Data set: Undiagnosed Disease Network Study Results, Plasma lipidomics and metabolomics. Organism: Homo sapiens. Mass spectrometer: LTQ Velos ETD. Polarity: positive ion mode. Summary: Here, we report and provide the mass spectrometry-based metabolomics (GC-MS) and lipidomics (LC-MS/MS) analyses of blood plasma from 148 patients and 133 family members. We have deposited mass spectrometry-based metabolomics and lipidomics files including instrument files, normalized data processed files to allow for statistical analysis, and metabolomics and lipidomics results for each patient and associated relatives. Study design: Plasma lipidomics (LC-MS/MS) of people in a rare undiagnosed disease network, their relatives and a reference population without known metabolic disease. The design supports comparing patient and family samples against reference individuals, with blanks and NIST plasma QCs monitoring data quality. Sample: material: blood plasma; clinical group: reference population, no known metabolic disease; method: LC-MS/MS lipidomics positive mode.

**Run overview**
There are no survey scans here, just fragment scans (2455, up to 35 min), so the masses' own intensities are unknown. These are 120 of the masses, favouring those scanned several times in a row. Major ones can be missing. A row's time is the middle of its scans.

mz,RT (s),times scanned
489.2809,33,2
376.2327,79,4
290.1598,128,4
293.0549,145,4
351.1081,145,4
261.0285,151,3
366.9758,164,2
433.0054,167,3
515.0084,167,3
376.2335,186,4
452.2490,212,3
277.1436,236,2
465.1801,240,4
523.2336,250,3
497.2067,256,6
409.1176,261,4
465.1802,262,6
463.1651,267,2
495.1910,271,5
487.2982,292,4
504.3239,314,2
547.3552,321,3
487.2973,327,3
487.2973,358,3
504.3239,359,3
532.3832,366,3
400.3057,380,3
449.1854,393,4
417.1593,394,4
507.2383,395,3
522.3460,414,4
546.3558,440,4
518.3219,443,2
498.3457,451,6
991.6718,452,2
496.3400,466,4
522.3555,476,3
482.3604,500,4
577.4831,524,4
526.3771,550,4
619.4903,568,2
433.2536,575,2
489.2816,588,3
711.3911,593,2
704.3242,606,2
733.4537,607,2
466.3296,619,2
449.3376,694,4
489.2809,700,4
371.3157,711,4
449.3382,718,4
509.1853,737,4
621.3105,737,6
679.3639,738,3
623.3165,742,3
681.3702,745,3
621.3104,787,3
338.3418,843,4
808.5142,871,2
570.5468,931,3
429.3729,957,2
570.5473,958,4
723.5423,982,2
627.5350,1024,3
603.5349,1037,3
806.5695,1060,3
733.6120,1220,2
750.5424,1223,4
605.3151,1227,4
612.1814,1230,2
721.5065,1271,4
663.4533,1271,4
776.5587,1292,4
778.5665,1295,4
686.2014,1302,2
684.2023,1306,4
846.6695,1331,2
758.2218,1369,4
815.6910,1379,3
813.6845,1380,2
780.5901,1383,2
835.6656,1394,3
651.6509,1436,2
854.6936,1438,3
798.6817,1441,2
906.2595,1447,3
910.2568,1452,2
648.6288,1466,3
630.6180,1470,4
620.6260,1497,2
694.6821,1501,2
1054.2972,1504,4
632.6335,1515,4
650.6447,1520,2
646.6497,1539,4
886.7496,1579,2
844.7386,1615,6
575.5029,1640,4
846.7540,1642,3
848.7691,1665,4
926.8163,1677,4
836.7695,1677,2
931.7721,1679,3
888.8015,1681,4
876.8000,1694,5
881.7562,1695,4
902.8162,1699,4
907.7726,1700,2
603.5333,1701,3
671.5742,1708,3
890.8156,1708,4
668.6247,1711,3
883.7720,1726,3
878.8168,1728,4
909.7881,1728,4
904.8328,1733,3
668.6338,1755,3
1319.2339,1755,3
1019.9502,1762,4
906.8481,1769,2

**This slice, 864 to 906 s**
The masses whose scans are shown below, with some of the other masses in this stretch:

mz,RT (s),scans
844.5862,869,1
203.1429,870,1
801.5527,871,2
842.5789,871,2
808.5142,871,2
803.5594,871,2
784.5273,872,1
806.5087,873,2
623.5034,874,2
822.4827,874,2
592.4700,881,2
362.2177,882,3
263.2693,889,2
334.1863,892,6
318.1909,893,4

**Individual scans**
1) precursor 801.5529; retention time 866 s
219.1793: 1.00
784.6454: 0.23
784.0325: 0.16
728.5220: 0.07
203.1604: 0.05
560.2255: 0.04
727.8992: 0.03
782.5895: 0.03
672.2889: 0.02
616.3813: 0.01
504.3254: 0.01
Best ion formula, uncertain: C48H73N4O6+. Another ion of the same compound would help confirm this. Some main peaks are unassigned, so the spectrum may be mixed.

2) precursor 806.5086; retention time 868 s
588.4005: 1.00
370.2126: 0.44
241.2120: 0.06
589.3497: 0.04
Likely formula C48H69N3O6 ([M+Na]+, ion C48H69N3NaO6+). Estimated probability 0.75. Likely class: Benzene and substituted derivatives. A better scan would help confirm this.
Peaks: 370.2126 = C21H28N3O3+

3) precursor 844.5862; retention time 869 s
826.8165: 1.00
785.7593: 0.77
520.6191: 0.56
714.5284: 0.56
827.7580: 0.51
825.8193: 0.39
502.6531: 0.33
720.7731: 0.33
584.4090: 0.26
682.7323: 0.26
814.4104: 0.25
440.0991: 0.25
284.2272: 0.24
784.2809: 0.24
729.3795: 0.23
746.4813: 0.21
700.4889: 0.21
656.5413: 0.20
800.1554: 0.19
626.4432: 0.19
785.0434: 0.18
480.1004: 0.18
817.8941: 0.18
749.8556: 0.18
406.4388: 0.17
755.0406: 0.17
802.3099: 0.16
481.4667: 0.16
Best ion formula, uncertain: C49H83NO8P+. A better scan would help confirm this.

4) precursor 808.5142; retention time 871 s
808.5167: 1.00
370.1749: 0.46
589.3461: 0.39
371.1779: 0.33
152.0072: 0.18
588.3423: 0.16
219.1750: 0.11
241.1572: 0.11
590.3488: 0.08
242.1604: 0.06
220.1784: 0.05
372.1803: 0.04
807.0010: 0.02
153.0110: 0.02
Best ion formula, uncertain: C48H69N3NaO6+. What was isolated is the M+2 isotope of that ion. Estimated probability 0.55.

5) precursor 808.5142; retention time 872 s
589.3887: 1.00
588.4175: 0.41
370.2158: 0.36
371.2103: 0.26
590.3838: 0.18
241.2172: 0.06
Best ion formula, uncertain: C48H69N3NaO6+. What was isolated is the M+2 isotope of that ion. Estimated probability 0.60.

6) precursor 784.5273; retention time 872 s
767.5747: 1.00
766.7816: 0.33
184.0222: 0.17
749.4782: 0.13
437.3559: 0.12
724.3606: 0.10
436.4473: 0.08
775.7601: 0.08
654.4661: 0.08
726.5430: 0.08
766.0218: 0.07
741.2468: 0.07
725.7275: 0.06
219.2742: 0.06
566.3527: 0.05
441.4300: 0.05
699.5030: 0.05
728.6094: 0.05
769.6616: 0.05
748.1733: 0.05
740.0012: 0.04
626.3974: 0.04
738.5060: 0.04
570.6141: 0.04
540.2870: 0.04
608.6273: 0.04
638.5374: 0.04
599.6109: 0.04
Comes out with scan 2, and together they fit one molecule, C48H69N3O6, as [M+Na]+ there and [M+H]+ here. Without that clue: Best ion formula, uncertain: C46H75NO7P+. A better scan would help confirm this.

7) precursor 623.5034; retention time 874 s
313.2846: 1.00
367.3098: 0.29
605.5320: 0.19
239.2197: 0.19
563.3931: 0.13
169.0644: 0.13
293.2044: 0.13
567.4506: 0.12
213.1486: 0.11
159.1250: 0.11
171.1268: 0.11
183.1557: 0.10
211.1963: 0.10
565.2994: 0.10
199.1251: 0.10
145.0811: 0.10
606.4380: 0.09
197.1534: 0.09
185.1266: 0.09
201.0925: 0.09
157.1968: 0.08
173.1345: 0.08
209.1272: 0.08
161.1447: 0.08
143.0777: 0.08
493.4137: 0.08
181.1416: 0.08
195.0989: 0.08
Composition C41H67O4+; not identified further. A better scan would help confirm this.

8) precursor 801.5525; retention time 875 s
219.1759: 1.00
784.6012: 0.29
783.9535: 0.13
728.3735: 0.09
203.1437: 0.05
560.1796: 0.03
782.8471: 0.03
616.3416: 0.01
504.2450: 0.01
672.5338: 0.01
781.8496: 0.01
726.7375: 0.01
Appears at about the same time as scan 2, and the two masses fit one molecule, C48H69N3O6, as [M+Na]+ there and [M+NH4]+ here. The ion is then C48H73N4O6+.

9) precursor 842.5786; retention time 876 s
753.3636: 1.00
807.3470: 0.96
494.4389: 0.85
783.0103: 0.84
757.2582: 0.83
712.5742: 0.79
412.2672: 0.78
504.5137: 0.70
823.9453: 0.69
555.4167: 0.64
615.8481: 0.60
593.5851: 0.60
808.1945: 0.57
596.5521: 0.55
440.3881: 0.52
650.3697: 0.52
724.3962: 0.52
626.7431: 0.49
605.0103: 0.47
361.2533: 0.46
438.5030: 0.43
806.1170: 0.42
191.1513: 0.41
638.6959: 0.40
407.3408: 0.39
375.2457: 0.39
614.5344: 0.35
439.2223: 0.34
Best ion formula, uncertain: C50H76N5O6+. Another ion of the same compound would help confirm this.

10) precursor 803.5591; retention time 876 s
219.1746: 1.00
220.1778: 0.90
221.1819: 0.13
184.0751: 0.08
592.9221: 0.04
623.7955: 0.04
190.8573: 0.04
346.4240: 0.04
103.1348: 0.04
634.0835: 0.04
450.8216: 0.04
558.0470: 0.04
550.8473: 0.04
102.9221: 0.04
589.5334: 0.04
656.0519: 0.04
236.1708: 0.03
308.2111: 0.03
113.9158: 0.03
[M+NH4]+ of C48H69N3O6; a weak lead is Irganox 3114, CC(C)(C)c1cc(Cn2c(=O)n(Cc3cc(C(C)(C)C)c(O)c(C(C)(C)C)c3)c(=O)n(Cc3cc(C(C)(C)C)c(O)c(C(C)(C)C)c3)c2=O)cc(C(C)(C)C)c1O or something close to it. What was isolated is the M+2 isotope of that ion. Estimated probability 0.55.

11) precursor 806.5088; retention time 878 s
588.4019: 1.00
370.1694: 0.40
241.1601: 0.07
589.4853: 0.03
Likely formula C48H69N3O6 ([M+Na]+, ion C48H69N3NaO6+). Estimated probability 0.75. Likely class: Benzene and substituted derivatives. A better scan would help confirm this.

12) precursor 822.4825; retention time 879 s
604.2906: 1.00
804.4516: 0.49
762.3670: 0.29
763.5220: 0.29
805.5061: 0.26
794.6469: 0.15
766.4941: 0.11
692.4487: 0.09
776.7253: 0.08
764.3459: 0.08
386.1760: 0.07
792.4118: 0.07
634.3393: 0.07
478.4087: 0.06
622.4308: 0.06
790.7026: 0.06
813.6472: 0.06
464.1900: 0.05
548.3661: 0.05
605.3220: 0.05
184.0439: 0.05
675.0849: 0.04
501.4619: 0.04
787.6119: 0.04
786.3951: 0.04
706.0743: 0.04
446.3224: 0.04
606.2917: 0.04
Appears at about the same time as scan 2, and together they fit one molecule, C48H69N3O6, as [M+Na]+ there and [M+K]+ here. The ion is then C48H69KN3O6+.
Peaks: 386.1760 = C25H24NO3+; 446.3224 = C22H44N3O6+; 478.4087 = C26H56NO6+; 604.2906 = C33H45KN2O6+•; 634.3393 = C38H49KN3O3+; 766.4941 = C46H69KN3O4+ (C2O2 lost); 804.4516 = C48H65KN2O6+•

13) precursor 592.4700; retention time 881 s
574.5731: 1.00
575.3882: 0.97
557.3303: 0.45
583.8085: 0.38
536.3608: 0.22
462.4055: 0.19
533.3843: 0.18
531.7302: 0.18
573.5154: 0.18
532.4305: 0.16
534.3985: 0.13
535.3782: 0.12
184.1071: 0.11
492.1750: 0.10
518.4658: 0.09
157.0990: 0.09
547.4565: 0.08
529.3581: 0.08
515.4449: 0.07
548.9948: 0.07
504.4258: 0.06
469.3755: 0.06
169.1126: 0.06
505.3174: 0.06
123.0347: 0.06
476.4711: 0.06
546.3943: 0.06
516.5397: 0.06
Composition C32H67NO6P+; not identified further. A better scan would help confirm this.

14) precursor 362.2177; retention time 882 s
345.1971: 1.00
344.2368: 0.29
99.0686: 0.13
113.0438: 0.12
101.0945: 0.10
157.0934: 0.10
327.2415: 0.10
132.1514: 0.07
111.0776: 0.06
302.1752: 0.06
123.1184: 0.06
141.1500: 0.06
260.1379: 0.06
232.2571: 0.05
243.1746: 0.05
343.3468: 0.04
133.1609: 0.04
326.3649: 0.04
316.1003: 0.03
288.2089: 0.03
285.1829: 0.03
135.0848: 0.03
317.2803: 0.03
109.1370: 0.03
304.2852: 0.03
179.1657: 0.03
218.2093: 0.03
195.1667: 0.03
Composition C17H32NO7+; not identified further. A better scan would help confirm this.

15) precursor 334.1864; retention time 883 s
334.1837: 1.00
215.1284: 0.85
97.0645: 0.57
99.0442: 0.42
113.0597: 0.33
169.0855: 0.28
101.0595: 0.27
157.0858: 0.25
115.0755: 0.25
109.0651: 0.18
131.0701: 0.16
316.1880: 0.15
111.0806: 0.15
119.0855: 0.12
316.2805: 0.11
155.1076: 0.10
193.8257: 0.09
Best ion formula, uncertain: C15H28NO7+. The call may need more than this one scan. Estimated probability 0.80.
Peaks: 97.0645 = C6H9O+; 99.0442 = C5H7O2+; 101.0595 = C5H9O2+; 109.0651 = C7H9O+; 111.0806 = C7H11O+; 113.0597 = C6H9O2+; 115.0755 = C6H11O2+; 119.0855 = C9H11+; 131.0701 = C6H11O3+; 155.1076 = C9H15O2+; 157.0858 = C8H13O3+; 169.0855 = C9H13O3+; 215.1284 = C11H19O4+; 334.1837 = C15H28NO7+ (precursor)

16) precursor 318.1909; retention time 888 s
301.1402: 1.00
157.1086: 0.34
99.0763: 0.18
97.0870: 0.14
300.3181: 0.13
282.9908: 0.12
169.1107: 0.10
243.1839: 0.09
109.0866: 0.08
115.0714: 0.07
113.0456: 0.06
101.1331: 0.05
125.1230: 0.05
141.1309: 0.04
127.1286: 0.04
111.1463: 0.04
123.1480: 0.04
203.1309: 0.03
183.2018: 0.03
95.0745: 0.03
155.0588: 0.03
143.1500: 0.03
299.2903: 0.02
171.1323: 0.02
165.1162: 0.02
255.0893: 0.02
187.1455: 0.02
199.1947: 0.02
Composition C15H28NO6+; not identified further. A better scan would help confirm this. Some main peaks are unassigned, so the spectrum may be mixed.

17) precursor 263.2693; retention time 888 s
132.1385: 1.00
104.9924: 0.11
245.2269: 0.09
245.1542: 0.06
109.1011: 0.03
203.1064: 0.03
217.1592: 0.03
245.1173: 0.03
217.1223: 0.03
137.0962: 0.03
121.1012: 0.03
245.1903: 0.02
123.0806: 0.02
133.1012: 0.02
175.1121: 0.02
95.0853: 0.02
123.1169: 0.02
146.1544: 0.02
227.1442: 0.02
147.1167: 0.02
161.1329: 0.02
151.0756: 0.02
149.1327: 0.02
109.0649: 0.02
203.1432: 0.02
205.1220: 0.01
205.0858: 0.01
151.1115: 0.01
Best ion formula, uncertain: C14H35N2O2+. Estimated probability 0.74.
Peaks: 132.1385 = C7H18NO+

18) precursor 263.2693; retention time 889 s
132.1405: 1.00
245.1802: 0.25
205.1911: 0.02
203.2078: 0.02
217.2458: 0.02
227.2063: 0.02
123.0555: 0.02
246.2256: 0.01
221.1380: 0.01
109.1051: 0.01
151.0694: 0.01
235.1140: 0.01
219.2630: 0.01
Best ion formula, uncertain: C14H35N2O2+. A better scan would help confirm this. Some main peaks are unassigned, so the spectrum may be mixed.

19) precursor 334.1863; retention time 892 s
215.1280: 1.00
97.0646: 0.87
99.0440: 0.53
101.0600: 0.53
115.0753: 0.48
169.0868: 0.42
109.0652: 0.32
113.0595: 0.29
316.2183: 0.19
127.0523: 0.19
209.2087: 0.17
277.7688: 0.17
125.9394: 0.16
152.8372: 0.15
Candidate ion formulas, none certain: C15H28NO7+ 0.84. Under C15H28NO7+: assigned product ions: 215.1280 C11H19O4+, 169.0868 C9H13O3+, 115.0753 C6H11O2+, 113.0595 C6H9O2+, 109.0652 C7H9O+, 101.0600 C5H9O2+, 99.0440 C5H7O2+, 97.0646 C6H9O+.

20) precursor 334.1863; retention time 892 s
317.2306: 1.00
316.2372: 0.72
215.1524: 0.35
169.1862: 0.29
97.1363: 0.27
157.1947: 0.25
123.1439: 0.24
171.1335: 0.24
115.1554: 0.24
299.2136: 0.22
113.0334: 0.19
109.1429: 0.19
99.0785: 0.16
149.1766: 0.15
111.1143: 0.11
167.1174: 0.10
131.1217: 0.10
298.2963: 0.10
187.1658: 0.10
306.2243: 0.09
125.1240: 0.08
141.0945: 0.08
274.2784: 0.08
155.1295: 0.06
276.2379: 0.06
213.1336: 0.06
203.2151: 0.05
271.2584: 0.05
Small ions: 155.1295 C7H15N4+.

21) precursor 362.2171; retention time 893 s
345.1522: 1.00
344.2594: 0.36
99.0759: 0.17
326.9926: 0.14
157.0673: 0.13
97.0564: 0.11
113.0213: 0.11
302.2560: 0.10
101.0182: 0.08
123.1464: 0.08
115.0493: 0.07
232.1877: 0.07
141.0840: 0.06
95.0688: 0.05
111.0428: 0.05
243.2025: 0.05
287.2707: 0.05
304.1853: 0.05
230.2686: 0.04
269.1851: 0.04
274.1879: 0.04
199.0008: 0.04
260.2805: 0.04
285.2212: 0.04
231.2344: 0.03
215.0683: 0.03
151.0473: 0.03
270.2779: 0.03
Composition C17H32NO7+; not identified further. A better scan would help confirm this.

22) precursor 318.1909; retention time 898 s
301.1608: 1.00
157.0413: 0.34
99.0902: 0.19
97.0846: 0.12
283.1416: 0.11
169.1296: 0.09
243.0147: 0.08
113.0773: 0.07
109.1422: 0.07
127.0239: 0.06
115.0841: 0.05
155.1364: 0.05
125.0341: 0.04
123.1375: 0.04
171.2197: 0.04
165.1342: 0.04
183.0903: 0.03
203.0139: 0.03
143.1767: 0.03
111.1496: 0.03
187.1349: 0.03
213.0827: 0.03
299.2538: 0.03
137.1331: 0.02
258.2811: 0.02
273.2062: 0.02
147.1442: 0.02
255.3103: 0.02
Composition C15H28NO6+; not identified further. A better scan would help confirm this.

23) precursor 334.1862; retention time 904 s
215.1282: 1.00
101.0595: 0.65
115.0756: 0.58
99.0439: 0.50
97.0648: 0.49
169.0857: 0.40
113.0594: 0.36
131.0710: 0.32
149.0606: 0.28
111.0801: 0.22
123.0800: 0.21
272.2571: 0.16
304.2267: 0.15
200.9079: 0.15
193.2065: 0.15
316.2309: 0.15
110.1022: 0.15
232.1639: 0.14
Best ion formula, uncertain: C15H28NO7+. The call may need more than this one scan. Estimated probability 0.80.
Peaks: 97.0648 = C6H9O+; 99.0439 = C5H7O2+; 101.0595 = C5H9O2+; 111.0801 = C7H11O+; 113.0594 = C6H9O2+; 115.0756 = C6H11O2+; 123.0800 = C8H11O+; 131.0710 = C6H11O3+; 149.0606 = C9H9O2+; 169.0857 = C9H13O3+; 215.1282 = C11H19O4+

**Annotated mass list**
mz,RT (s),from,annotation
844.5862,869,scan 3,tentatively C49H83NO8P+
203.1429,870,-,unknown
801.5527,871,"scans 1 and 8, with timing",probably [M+NH4]+ of the molecule that gives 806.5087 (C48H69N3O6)
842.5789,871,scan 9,tentatively C50H76N5O6+
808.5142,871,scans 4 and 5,perhaps an isotope peak of C48H69N3NaO6+
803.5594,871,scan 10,perhaps an isotope peak of C48H73N4O6+
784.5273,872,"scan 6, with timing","tentatively C46H75NO7P+, though it may just be [M+H]+ of the molecule that gives 806.5087 (C48H69N3O6)"
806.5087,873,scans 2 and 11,probably C48H69N3O6 [M+Na]+
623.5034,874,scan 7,probably C41H67O4+
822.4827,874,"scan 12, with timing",probably [M+K]+ of the molecule that gives 806.5087 (C48H69N3O6)
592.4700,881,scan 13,probably C32H67NO6P+
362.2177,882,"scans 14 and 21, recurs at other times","probably C17H32NO7+ (perhaps background, or a peak's tail)"
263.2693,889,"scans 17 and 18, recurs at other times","tentatively C14H35N2O2+ (perhaps background, or a peak's tail)"
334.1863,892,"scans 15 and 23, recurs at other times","tentatively C15H28NO7+ (perhaps background, or a peak's tail)"
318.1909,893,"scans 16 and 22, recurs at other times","probably C15H28NO6+ (the spectrum may be mixed) (perhaps background, or a peak's tail)"

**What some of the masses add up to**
- At 873 s, 3 masses probably come from one molecule, C48H69N3O6: 806.5087 [M+Na]+, 801.5527 [M+NH4]+ and 822.4827 [M+K]+.